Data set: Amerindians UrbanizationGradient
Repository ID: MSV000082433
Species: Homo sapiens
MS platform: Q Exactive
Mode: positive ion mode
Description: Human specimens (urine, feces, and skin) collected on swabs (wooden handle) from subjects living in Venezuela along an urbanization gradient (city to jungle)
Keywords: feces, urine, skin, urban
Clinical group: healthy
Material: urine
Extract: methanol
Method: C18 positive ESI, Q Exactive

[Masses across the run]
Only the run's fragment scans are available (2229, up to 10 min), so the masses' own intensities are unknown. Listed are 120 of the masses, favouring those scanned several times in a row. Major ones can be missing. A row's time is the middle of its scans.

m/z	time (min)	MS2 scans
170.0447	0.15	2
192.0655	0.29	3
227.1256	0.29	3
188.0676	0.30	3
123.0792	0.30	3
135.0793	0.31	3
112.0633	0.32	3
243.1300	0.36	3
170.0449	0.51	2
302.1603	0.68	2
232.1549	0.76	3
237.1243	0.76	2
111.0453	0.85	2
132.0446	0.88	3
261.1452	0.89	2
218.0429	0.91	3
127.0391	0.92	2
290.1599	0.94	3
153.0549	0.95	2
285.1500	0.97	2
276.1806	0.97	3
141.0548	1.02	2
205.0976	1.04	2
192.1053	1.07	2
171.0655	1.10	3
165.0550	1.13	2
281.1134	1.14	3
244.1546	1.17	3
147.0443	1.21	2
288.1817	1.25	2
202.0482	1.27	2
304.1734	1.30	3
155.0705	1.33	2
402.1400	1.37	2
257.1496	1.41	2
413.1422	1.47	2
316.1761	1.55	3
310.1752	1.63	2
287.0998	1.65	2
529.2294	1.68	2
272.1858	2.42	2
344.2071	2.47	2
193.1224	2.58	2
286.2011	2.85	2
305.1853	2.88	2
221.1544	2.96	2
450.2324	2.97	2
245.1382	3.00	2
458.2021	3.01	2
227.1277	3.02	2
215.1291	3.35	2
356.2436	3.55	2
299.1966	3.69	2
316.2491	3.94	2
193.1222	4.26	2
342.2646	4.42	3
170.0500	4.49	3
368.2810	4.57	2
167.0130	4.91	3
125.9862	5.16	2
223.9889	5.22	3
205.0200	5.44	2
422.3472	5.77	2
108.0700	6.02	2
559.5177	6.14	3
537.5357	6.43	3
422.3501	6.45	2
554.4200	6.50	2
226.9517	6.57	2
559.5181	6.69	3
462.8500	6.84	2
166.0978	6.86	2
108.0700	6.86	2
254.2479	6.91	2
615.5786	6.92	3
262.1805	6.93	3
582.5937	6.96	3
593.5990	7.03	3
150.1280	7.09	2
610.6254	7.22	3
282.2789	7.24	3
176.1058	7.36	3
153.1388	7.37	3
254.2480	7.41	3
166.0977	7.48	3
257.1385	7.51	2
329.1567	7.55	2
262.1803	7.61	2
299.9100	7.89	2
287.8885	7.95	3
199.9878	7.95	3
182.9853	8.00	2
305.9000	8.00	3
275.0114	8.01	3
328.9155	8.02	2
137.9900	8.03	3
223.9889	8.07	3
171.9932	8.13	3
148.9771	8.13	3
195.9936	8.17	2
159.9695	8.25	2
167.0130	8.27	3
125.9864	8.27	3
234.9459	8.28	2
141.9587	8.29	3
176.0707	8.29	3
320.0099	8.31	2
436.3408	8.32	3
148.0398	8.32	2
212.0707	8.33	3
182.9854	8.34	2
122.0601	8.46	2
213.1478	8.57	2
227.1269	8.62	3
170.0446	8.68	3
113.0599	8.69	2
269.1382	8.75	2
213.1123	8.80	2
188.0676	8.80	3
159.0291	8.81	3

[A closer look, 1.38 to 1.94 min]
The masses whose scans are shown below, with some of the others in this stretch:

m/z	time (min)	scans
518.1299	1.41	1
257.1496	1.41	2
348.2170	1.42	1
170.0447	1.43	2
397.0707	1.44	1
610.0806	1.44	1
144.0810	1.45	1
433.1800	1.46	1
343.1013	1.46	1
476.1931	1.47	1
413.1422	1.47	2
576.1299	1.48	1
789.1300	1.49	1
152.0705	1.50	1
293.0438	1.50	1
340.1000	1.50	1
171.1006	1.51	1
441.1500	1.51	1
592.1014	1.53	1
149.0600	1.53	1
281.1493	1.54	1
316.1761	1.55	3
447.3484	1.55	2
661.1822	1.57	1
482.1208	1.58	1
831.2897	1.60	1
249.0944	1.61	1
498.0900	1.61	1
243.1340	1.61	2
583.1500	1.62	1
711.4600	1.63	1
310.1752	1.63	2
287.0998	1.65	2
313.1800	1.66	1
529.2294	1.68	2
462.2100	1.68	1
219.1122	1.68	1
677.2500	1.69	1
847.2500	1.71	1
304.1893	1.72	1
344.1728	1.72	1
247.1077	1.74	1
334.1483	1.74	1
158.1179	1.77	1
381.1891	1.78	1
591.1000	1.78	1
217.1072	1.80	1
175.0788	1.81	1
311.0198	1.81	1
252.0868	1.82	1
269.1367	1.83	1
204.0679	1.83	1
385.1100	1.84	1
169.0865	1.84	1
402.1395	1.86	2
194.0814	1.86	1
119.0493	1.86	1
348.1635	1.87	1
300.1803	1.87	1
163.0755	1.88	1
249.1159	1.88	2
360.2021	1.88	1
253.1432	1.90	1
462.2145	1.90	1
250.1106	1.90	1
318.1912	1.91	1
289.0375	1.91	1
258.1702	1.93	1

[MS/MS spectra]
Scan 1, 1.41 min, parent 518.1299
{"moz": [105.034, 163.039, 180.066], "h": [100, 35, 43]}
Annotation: Candidate ion formulas, none certain: C24H24NO12+, score 0.57. Assuming C24H24NO12+: peaks explained: 180.066 C9H10NO3+, 163.039 C9H7O3+, 105.034 C7H5O+.

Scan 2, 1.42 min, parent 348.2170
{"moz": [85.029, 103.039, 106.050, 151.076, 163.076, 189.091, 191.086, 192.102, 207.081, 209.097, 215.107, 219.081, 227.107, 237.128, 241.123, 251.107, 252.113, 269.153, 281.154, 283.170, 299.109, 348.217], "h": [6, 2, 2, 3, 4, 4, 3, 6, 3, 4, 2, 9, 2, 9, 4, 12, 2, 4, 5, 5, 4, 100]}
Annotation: Tentative composition C20H30NO4+.
Peak assignments:
  m/z 85.029 C4H5O2+
  m/z 103.039 C4H7O3+
  m/z 106.050 C3H8NO3+
  m/z 151.076 C9H11O2+
  m/z 163.076 C10H11O2+
  m/z 189.091 C12H13O2+
  m/z 191.086 C15H11+
  m/z 192.102 C11H14NO2+
  m/z 215.107 C14H15O2+
  m/z 237.128 C17H17O+
  m/z 269.153 C18H21O2+
  m/z 281.154 C19H21O2+
  m/z 283.170 C19H23O2+
  m/z 348.217 C20H30NO4+ precursor

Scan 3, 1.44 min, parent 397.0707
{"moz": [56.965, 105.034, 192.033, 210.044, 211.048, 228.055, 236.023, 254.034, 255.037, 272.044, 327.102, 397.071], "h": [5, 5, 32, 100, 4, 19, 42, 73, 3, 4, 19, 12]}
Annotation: Candidate ion formulas, none certain: C16H17N2O8S+, score 0.37.

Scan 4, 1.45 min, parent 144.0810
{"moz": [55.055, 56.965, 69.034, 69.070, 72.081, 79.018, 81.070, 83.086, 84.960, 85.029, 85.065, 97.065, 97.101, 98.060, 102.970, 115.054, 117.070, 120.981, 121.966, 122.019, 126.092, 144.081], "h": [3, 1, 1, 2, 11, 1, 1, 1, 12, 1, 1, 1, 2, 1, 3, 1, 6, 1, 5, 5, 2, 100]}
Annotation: Tentative composition C10H10N+.

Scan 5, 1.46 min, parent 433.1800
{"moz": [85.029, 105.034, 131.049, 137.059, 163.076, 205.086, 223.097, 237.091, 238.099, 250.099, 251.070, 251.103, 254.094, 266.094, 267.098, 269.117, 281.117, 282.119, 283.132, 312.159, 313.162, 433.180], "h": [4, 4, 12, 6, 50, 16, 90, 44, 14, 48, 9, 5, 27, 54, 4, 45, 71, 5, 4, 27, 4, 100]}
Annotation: Candidate ion formulas, none certain: C22H29N2O5S+, score 0.43.

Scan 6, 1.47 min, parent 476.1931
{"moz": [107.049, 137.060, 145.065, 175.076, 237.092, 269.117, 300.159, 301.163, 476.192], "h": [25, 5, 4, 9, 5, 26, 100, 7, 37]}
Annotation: Tentative composition C24H30NO9+.
Peak assignments:
  m/z 107.049 C7H7O+
  m/z 137.060 C8H9O2+
  m/z 175.076 C11H11O2+
  m/z 237.092 C16H13O2+
  m/z 269.117 C17H17O3+
  m/z 300.159 C18H22NO3+
  m/z 476.192 C24H30NO9+ precursor
Chance of each structure for C24H29NO9 [M+H]+:
  0.16 COc1ccc2c3c1OC1C(OC(=O)OCC4OC(O)C(O)C4O)=CCC4C(C2)N(C)CCC314
  0.84 other

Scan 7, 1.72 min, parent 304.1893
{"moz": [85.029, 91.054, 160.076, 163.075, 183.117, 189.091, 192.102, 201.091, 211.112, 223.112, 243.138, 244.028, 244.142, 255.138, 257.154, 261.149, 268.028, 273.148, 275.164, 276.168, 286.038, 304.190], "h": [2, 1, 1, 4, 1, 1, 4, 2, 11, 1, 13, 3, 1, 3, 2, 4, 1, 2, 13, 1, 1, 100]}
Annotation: Candidate ion formulas, none certain: C18H26NO3+, score 0.77. The first would be C18H25NO3 as [M+H]+. Assuming C18H26NO3+: fragments: 275.164 C17H23O3+, 273.148 C17H21O3+, 261.149 C16H21O3+, 257.154 C17H21O2+, 255.138 C17H19O2+, 243.138 C16H19O2+, 223.112 C16H15O+, 211.112 C15H15O+, 201.091 C13H13O2+, 192.102 C11H14NO2+, 189.091 C12H13O2+, 183.117 C14H15+, 163.075 C10H11O2+, 160.076 C10H10NO+, 91.054 C7H7+, 85.029 C4H5O2+. Mass differences fit CH5N to 273.148.

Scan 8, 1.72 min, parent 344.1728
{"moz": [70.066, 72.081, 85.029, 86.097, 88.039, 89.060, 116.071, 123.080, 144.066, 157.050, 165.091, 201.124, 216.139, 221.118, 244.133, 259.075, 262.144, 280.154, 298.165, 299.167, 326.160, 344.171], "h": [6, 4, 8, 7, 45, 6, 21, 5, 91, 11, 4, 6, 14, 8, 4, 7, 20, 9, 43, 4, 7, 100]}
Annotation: Ion C16H26NO7+, likely [M+H]+ of C16H25NO7; structure open.
Peak assignments:
  m/z 70.066 C4H8N+
  m/z 72.081 C4H10N+
  m/z 85.029 C4H5O2+
  m/z 86.097 C5H12N+
  m/z 88.039 C3H6NO2+
  m/z 89.060 C4H9O2+
  m/z 116.071 C5H10NO2+
  m/z 123.080 C8H11O+
  m/z 144.066 C6H10NO3+
  m/z 157.050 C7H9O4+
  m/z 165.091 C10H13O2+
  m/z 216.139 C14H18NO+
  m/z 221.118 C13H17O3+
  m/z 244.133 C15H18NO2+
  m/z 262.144 C15H20NO3+
  m/z 280.154 C15H22NO4+ loss of CH2O2 + H2O
  m/z 298.165 C15H24NO5+ loss of CH2O2
  m/z 326.160 C16H24NO6+ loss of H2O
  m/z 344.171 C16H26NO7+ precursor

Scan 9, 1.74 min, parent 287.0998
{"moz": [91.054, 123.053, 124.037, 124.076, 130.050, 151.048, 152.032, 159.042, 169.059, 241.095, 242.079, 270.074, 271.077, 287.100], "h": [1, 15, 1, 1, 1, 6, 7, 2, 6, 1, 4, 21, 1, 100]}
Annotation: Putatively Phenylacetylglutamine (C13H16N2O4, [M+Na]+): c1ccccc1CC(=O)NC(CCC(N)=O)C(=O)O.
Peak assignments:
  m/z 123.053 C4H8N2NaO+
  m/z 151.048 C5H8N2NaO2+
  m/z 152.032 C5H7NNaO3+
  m/z 169.059 C5H10N2NaO3+
  m/z 270.074 C13H13NNaO4+ loss of NH3
  m/z 287.100 C13H16N2NaO4+ precursor

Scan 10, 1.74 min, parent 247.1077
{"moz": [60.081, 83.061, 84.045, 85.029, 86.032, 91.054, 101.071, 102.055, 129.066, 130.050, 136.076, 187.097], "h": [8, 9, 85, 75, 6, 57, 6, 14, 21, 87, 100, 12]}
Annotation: Best structure, with high confidence: Phenylacetylglutamine, NC(=O)CCC(NC(=O)Cc1ccccc1)C(=O)O (C13H16N2O4, [M+H-H2O]+).
Peak assignments:
  m/z 60.081 C3H10N+
  m/z 83.061 C4H7N2+
  m/z 84.045 C4H6NO+
  m/z 85.029 C4H5O2+
  m/z 91.054 C7H7+ benzyl/tropylium
  m/z 101.071 C4H9N2O+
  m/z 102.055 C4H8NO2+
  m/z 129.066 C5H9N2O2+
  m/z 130.050 C5H8NO3+ (*C(CCC(N)=O)C(=O)O)
  m/z 136.076 C8H10NO+ (*NC(=O)Cc1ccccc1)
Chance of each structure:
  0.90 Phenylacetylglutamine, NC(=O)CCC(NC(=O)Cc1ccccc1)C(=O)O as [M+H-H2O]+
  0.07 Antineoplaston A10, O=C1CCC(NC(=O)Cc2ccccc2)C(=O)N1 as [M+H]+
  0.03 other

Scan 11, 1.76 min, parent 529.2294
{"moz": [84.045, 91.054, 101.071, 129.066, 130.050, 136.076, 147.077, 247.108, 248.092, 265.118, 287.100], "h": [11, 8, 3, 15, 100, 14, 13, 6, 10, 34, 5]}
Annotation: Comes out with scan 9, and the two masses fit one molecule, C13H16N2O4, as [M+Na]+ there and [2M+H]+ here. That would make the ion C26H33N4O8+.
Peak assignments:
  m/z 84.045 C4H6NO+
  m/z 91.054 C7H7+
  m/z 129.066 C5H9N2O2+
  m/z 130.050 C5H8NO3+
  m/z 136.076 C8H10NO+
  m/z 147.077 C5H11N2O3+
  m/z 247.108 C13H15N2O3+
  m/z 248.092 C13H14NO4+
  m/z 265.118 C13H17N2O4+
  m/z 287.100 C10H15N4O6+

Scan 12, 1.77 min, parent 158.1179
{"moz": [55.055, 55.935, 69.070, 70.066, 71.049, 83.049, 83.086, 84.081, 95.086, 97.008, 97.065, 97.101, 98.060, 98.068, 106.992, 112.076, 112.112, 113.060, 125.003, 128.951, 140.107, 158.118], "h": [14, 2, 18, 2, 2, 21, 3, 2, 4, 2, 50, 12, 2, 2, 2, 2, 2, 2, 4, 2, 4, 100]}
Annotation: Ion formula C8H16NO2+; adduct and structure open.
Peak assignments:
  m/z 55.055 C4H7+
  m/z 69.070 C5H9+ loss of C3H7NO2
  m/z 70.066 C4H8N+ loss of C4H8O2
  m/z 83.049 C5H7O+ loss of C3H9NO
  m/z 83.086 C6H11+ loss of C2H5NO2
  m/z 95.086 C7H11+ loss of CH5NO2
  m/z 97.065 C6H9O+ loss of C2H7NO
  m/z 97.101 C7H13+ loss of CH3NO2
  m/z 112.112 C7H14N+ loss of CH2O2
  m/z 140.107 C8H14NO+ loss of H2O
  m/z 158.118 C8H16NO2+ precursor

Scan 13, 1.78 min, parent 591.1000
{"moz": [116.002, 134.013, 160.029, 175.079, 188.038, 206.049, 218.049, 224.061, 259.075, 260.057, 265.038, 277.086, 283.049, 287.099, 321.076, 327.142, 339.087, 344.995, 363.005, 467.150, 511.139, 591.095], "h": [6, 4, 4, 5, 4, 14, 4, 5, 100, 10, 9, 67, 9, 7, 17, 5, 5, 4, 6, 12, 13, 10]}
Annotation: Candidate ion formulas, none certain: C18H29N2O16P2+, score 0.23.

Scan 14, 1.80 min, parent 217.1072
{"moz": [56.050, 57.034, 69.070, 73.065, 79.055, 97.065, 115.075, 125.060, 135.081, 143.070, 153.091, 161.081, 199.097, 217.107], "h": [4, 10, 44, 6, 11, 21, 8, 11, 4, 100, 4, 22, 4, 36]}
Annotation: Tentative composition C10H17O5+.
Peak assignments:
  m/z 57.034 C3H5O+
  m/z 69.070 C5H9+
  m/z 73.065 C4H9O+
  m/z 79.055 C6H7+
  m/z 97.065 C6H9O+
  m/z 115.075 C6H11O2+
  m/z 125.060 C7H9O2+ loss of C3H8O3
  m/z 143.070 C7H11O3+ loss of C3H6O2
  m/z 161.081 C7H13O4+ loss of C3H4O
  m/z 217.107 C10H17O5+ precursor

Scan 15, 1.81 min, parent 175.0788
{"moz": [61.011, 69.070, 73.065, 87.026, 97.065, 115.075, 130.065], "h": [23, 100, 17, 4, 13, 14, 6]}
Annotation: Ion formula C8H15O2S+; adduct and structure open.
Peak assignments:
  m/z 61.011 C2H5S+
  m/z 69.070 C5H9+
  m/z 73.065 C4H9O+
  m/z 87.026 C4H7S+ loss of C4H8O2
  m/z 97.065 C6H9O+ loss of C2H6OS
  m/z 115.075 C6H11O2+ loss of C2H4S

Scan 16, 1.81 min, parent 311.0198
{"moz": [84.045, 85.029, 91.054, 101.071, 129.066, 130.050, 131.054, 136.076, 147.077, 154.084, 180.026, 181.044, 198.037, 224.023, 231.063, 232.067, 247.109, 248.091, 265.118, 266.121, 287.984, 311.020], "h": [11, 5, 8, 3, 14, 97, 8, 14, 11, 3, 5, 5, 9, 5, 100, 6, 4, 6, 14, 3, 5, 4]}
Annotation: Mass differences fit SO3 to 231.063. By mass alone: 130.050 C5H8NO3+, 129.066 C5H9N2O2+, 91.054 C7H7+, 85.029 C4H5O2+, 84.045 C4H6NO+.

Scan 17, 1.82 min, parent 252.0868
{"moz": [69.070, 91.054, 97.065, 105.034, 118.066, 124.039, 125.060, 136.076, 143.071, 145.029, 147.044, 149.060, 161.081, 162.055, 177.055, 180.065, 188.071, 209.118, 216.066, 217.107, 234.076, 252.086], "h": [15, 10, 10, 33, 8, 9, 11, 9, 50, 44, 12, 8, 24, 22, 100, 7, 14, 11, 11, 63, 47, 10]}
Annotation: Ion C12H14NO5+, likely [M+H]+ of C12H13NO5; structure open.
Peak assignments:
  m/z 69.070 C5H9+
  m/z 91.054 C7H7+
  m/z 97.065 C6H9O+
  m/z 105.034 C7H5O+
  m/z 118.066 C8H8N+
  m/z 124.039 C6H6NO2+
  m/z 125.060 C7H9O2+
  m/z 136.076 C8H10NO+
  m/z 143.071 C7H11O3+
  m/z 145.029 C9H5O2+
  m/z 147.044 C9H7O2+
  m/z 149.060 C9H9O2+
  m/z 162.055 C9H8NO2+ loss of C3H6O3
  m/z 177.055 C10H9O3+ loss of C2H5NO2
  m/z 180.065 C9H10NO3+ loss of C3H4O2
  m/z 188.071 C11H10NO2+ loss of CH2O2 + H2O
  m/z 216.066 C12H10NO3+ loss of 2 H2O
  m/z 234.076 C12H12NO4+ loss of H2O
  m/z 252.086 C12H14NO5+ precursor
Chance of each structure for C12H13NO5 [M+H]+:
  0.18 Phenylacetylaspartic acid, O=C(O)CC(NC(=O)Cc1ccccc1)C(=O)O
  0.04 Prolipyrone C, CC(=CC(=O)NCC(=O)O)c1ccc(C)c(=O)o1
  0.03 N-feruloylglycine, COc1cc(C=CC(=O)NCC(=O)O)ccc1O
  0.75 other

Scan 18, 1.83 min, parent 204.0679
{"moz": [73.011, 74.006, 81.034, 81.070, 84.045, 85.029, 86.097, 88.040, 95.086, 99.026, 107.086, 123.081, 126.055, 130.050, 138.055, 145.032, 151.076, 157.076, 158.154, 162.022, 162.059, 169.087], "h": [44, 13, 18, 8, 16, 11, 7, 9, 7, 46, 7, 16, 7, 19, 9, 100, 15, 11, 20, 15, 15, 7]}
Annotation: Ion C8H14NO3S+, likely [M+H]+ of C8H13NO3S; structure open.
Peak assignments:
  m/z 73.011 C3H5S+
  m/z 74.006 C2H4NS+
  m/z 81.034 C5H5O+
  m/z 81.070 C6H9+
  m/z 84.045 C4H6NO+
  m/z 85.029 C4H5O2+
  m/z 86.097 C5H12N+
  m/z 88.040 C3H6NO2+
  m/z 95.086 C7H11+
  m/z 99.026 C5H7S+
  m/z 107.086 C8H11+ loss of H3NO3S
  m/z 123.081 C8H11O+ loss of H3NO2S
  m/z 126.055 C6H8NO2+ loss of C2H6OS
  m/z 130.050 C5H8NO3+ loss of C3H6S
  m/z 138.055 C7H8NO2+
  m/z 145.032 C6H9O2S+ loss of C2H5NO
  m/z 162.022 C5H8NO3S+ loss of C3H6
  m/z 162.059 C6H12NO2S+ loss of C2H2O
Chance of each structure for C8H13NO3S [M+H]+:
  0.52 N-acetyl-S-allylcysteine, C=CCSCC(NC(C)=O)C(=O)O
  0.48 other

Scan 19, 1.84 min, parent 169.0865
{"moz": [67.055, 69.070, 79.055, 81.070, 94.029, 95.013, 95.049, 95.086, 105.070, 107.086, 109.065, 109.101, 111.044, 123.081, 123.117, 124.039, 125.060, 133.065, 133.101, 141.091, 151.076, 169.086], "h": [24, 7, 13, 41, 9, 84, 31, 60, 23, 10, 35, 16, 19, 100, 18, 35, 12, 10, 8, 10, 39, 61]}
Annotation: Ion formula C9H13O3+; adduct and structure open.
Peak assignments:
  m/z 67.055 C5H7+
  m/z 69.070 C5H9+
  m/z 79.055 C6H7+ loss of C3H6O3
  m/z 81.070 C6H9+ loss of C3H4O3
  m/z 95.013 C5H3O2+ loss of C4H10O
  m/z 95.049 C6H7O+ loss of C3H6O2
  m/z 95.086 C7H11+ loss of C2H2O3
  m/z 105.070 C8H9+ loss of CH2O2 + H2O
  m/z 107.086 C8H11+ loss of CH2O3
  m/z 109.065 C7H9O+ loss of C2H4O2
  m/z 111.044 C6H7O2+ loss of C3H6O
  m/z 123.081 C8H11O+ loss of CH2O2
  m/z 125.060 C7H9O2+ loss of C2H4O
  m/z 133.065 C9H9O+ loss of 2 H2O
  m/z 141.091 C8H13O2+ loss of CO
  m/z 151.076 C9H11O2+ loss of H2O
  m/z 169.086 C9H13O3+ precursor

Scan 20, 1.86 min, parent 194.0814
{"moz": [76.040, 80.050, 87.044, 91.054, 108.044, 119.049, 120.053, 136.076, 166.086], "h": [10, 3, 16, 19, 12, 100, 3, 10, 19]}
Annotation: Ion formula C10H12NO3+; adduct and structure open.
Peak assignments:
  m/z 76.040 C2H6NO2+
  m/z 87.044 C4H7O2+
  m/z 91.054 C7H7+
  m/z 108.044 C6H6NO+ loss of C4H6O2
  m/z 119.049 C8H7O+ loss of C2H5NO2
  m/z 136.076 C8H10NO+ loss of C2H2O2
  m/z 166.086 C9H12NO2+ loss of CO

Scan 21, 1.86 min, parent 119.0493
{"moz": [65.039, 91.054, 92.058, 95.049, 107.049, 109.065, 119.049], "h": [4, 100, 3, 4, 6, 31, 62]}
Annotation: Ion formula C8H7O+; adduct and structure open.
Peak assignments:
  m/z 91.054 C7H7+ loss of CO
  m/z 119.049 C8H7O+ precursor

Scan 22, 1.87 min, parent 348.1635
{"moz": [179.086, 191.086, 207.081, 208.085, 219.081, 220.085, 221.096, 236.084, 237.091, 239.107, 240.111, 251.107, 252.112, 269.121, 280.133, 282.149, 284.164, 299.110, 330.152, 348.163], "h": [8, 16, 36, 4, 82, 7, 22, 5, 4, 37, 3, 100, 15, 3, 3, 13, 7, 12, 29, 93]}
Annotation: Candidate ion formulas, none certain: C19H26NO3S+, score 0.64. The first would be C19H25NO3S as [M+H]+. Assuming C19H26NO3S+: assigned ions: 330.152 C19H24NO2S+, 299.110 C18H19O2S+, 284.164 C18H22NO2+, 282.149 C18H20NO2+, 251.107 C17H15O2+, 239.107 C16H15O2+, 221.096 C16H13O+, 219.081 C16H11O+, 191.086 C15H11+, 179.086 C14H11+. Mass differences fit H2O to 330.152.

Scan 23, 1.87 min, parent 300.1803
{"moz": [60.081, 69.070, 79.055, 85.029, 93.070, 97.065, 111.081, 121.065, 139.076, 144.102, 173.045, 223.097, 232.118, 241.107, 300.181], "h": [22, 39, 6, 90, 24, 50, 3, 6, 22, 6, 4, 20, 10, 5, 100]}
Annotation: Lipid: CAR 8:2;O (C15H25NO5, [M+H]+).
Peak assignments:
  m/z 60.081 C3H10N+
  m/z 69.070 C5H9+
  m/z 79.055 C6H7+
  m/z 85.029 C4H5O2+
  m/z 93.070 C7H9+
  m/z 97.065 C6H9O+
  m/z 121.065 C8H9O+
  m/z 139.076 C8H11O2+
  m/z 144.102 C7H14NO2+
  m/z 173.045 C7H9O5+
  m/z 223.097 C12H15O4+
  m/z 232.118 C10H18NO5+ loss of C5H8
  m/z 241.107 C12H17O5+ loss of C3H9N
  m/z 300.181 C15H26NO5+ precursor

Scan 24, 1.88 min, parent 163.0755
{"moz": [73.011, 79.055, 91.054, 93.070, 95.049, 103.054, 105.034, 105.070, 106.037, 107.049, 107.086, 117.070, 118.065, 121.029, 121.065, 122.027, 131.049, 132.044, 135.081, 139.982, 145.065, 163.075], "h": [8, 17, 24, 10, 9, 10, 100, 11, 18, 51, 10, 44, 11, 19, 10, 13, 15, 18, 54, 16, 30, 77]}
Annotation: Ion formula C10H11O2+; adduct and structure open. Possibly formed in the source.
Peak assignments:
  m/z 79.055 C6H7+ loss of C4H4O2
  m/z 91.054 C7H7+ loss of C3H4O2
  m/z 93.070 C7H9+ loss of C3H2O2
  m/z 95.049 C6H7O+ loss of C4H4O
  m/z 103.054 C8H7+ loss of C2H4O2
  m/z 105.034 C7H5O+ loss of C3H6O
  m/z 105.070 C8H9+ loss of C2H2O2
  m/z 107.049 C7H7O+ loss of C3H4O
  m/z 107.086 C8H11+ loss of C2O2
  m/z 117.070 C9H9+ loss of CH2O2
  m/z 121.029 C7H5O2+ loss of C3H6
  m/z 121.065 C8H9O+ loss of C2H2O
  m/z 131.049 C9H7O+ loss of CH4O
  m/z 135.081 C9H11O+ loss of CO
  m/z 145.065 C10H9O+ loss of H2O
  m/z 163.075 C10H11O2+ precursor

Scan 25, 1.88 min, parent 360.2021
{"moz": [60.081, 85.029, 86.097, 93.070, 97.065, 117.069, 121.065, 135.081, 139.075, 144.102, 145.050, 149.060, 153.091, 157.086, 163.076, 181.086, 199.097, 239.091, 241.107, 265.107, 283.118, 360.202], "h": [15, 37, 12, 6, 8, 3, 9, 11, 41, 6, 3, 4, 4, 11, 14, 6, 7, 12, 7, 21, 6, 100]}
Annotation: Ion C17H30NO7+, likely [M+H]+ of C17H29NO7; structure open.
Peak assignments:
  m/z 60.081 C3H10N+
  m/z 85.029 C4H5O2+
  m/z 86.097 C5H12N+
  m/z 93.070 C7H9+
  m/z 97.065 C6H9O+
  m/z 117.069 C9H9+
  m/z 121.065 C8H9O+
  m/z 135.081 C9H11O+
  m/z 139.075 C8H11O2+
  m/z 144.102 C7H14NO2+
  m/z 145.050 C6H9O4+
  m/z 149.060 C9H9O2+
  m/z 153.091 C9H13O2+
  m/z 157.086 C8H13O3+
  m/z 163.076 C10H11O2+
  m/z 181.086 C10H13O3+
  m/z 199.097 C10H15O4+
  m/z 241.107 C12H17O5+
  m/z 265.107 C14H17O5+
  m/z 283.118 C14H19O6+
  m/z 360.202 C17H30NO7+ precursor

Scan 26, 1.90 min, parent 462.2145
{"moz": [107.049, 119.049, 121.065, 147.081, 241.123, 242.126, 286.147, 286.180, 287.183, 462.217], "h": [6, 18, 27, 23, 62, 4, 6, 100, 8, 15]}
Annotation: Not annotated.

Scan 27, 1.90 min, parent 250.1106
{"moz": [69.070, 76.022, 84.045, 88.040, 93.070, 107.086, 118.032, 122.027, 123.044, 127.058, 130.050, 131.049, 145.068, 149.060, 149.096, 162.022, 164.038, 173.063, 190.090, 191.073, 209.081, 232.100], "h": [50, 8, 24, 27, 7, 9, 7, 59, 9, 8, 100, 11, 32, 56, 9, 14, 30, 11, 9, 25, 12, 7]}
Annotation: Ion C10H20NO4S+, likely [M+H]+ of C10H19NO4S; structure open. Class: Carboxylic acids and derivatives.
Peak assignments:
  m/z 69.070 C5H9+
  m/z 76.022 C2H6NS+
  m/z 84.045 C4H6NO+
  m/z 88.040 C3H6NO2+
  m/z 93.070 C7H9+
  m/z 107.086 C8H11+
  m/z 118.032 C4H8NOS+
  m/z 122.027 C3H8NO2S+
  m/z 123.044 C7H7O2+
  m/z 127.058 C7H11S+
  m/z 130.050 C5H8NO3+
  m/z 131.049 C9H7O+
  m/z 145.068 C7H13OS+
  m/z 149.060 C9H9O2+
  m/z 149.096 C10H13O+
  m/z 162.022 C5H8NO3S+ loss of C5H12O
  m/z 164.038 C5H10NO3S+ loss of C5H10O
  m/z 173.063 C8H13O2S+ loss of C2H7NO2
  m/z 190.090 C8H16NO2S+ loss of C2H4O2
  m/z 232.100 C10H18NO3S+ loss of H2O

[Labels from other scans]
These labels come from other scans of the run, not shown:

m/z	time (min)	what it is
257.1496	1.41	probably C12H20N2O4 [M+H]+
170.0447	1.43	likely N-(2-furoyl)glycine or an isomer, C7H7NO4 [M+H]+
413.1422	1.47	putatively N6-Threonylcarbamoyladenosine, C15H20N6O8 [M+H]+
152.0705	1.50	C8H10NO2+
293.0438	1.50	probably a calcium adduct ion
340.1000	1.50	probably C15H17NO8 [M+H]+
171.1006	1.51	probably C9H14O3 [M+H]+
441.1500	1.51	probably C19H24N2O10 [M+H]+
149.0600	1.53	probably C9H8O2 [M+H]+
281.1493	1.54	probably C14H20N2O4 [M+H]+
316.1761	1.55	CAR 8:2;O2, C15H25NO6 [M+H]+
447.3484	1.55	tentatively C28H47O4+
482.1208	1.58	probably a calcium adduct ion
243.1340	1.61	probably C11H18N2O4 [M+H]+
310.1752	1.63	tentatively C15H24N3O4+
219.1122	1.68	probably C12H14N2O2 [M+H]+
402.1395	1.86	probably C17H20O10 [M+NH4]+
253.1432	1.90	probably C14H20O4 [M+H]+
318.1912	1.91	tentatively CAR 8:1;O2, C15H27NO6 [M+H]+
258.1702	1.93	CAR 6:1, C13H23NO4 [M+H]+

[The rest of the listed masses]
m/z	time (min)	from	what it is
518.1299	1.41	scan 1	unknown
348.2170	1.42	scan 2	tentatively C20H30NO4+
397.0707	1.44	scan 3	unknown
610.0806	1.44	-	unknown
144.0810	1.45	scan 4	tentatively C10H10N+
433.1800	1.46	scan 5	unknown
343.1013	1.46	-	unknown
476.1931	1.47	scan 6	tentatively C24H30NO9+
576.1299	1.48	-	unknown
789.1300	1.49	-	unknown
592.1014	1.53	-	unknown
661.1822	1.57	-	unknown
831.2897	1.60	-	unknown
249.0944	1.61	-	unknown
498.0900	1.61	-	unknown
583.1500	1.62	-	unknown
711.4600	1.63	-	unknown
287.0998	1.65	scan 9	putatively Phenylacetylglutamine, C13H16N2O4 [M+Na]+
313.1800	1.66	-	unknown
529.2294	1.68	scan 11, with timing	probably [2M+H]+ of the molecule that gives 287.0998 (putatively Phenylacetylglutamine)
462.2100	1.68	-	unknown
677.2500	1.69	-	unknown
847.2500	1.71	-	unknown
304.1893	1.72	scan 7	unknown
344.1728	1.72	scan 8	probably C16H25NO7 [M+H]+
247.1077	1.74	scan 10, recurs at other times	Phenylacetylglutamine, C13H16N2O4 [M+H-H2O]+ (perhaps background, or a peak's tail)
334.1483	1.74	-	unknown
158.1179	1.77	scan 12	C8H16NO2+
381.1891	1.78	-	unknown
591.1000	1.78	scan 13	unknown
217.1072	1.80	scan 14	tentatively C10H17O5+
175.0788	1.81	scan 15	C8H15O2S+
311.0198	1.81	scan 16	unknown
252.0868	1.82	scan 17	probably C12H13NO5 [M+H]+
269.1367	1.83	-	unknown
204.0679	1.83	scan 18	probably C8H13NO3S [M+H]+
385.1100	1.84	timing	probably [M+H]+ of the molecule that gives 402.1395 (C17H20O10)
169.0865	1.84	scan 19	C9H13O3+
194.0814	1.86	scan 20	C10H12NO3+
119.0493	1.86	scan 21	C8H7O+
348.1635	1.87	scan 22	unknown
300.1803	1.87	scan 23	CAR 8:2;O, C15H25NO5 [M+H]+
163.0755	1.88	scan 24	C10H11O2+
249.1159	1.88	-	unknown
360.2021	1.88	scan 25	probably C17H29NO7 [M+H]+
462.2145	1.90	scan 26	unknown
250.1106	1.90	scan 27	probably C10H19NO4S [M+H]+
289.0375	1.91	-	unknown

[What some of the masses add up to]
- At 1.65 min, 2 masses probably come from one molecule, putatively Phenylacetylglutamine (C13H16N2O4): 287.0998 [M+Na]+ and 529.2294 [2M+H]+.
- At 1.86 min, 2 masses probably come from one molecule, C17H20O10: 402.1395 [M+NH4]+ and 385.1100 [M+H]+.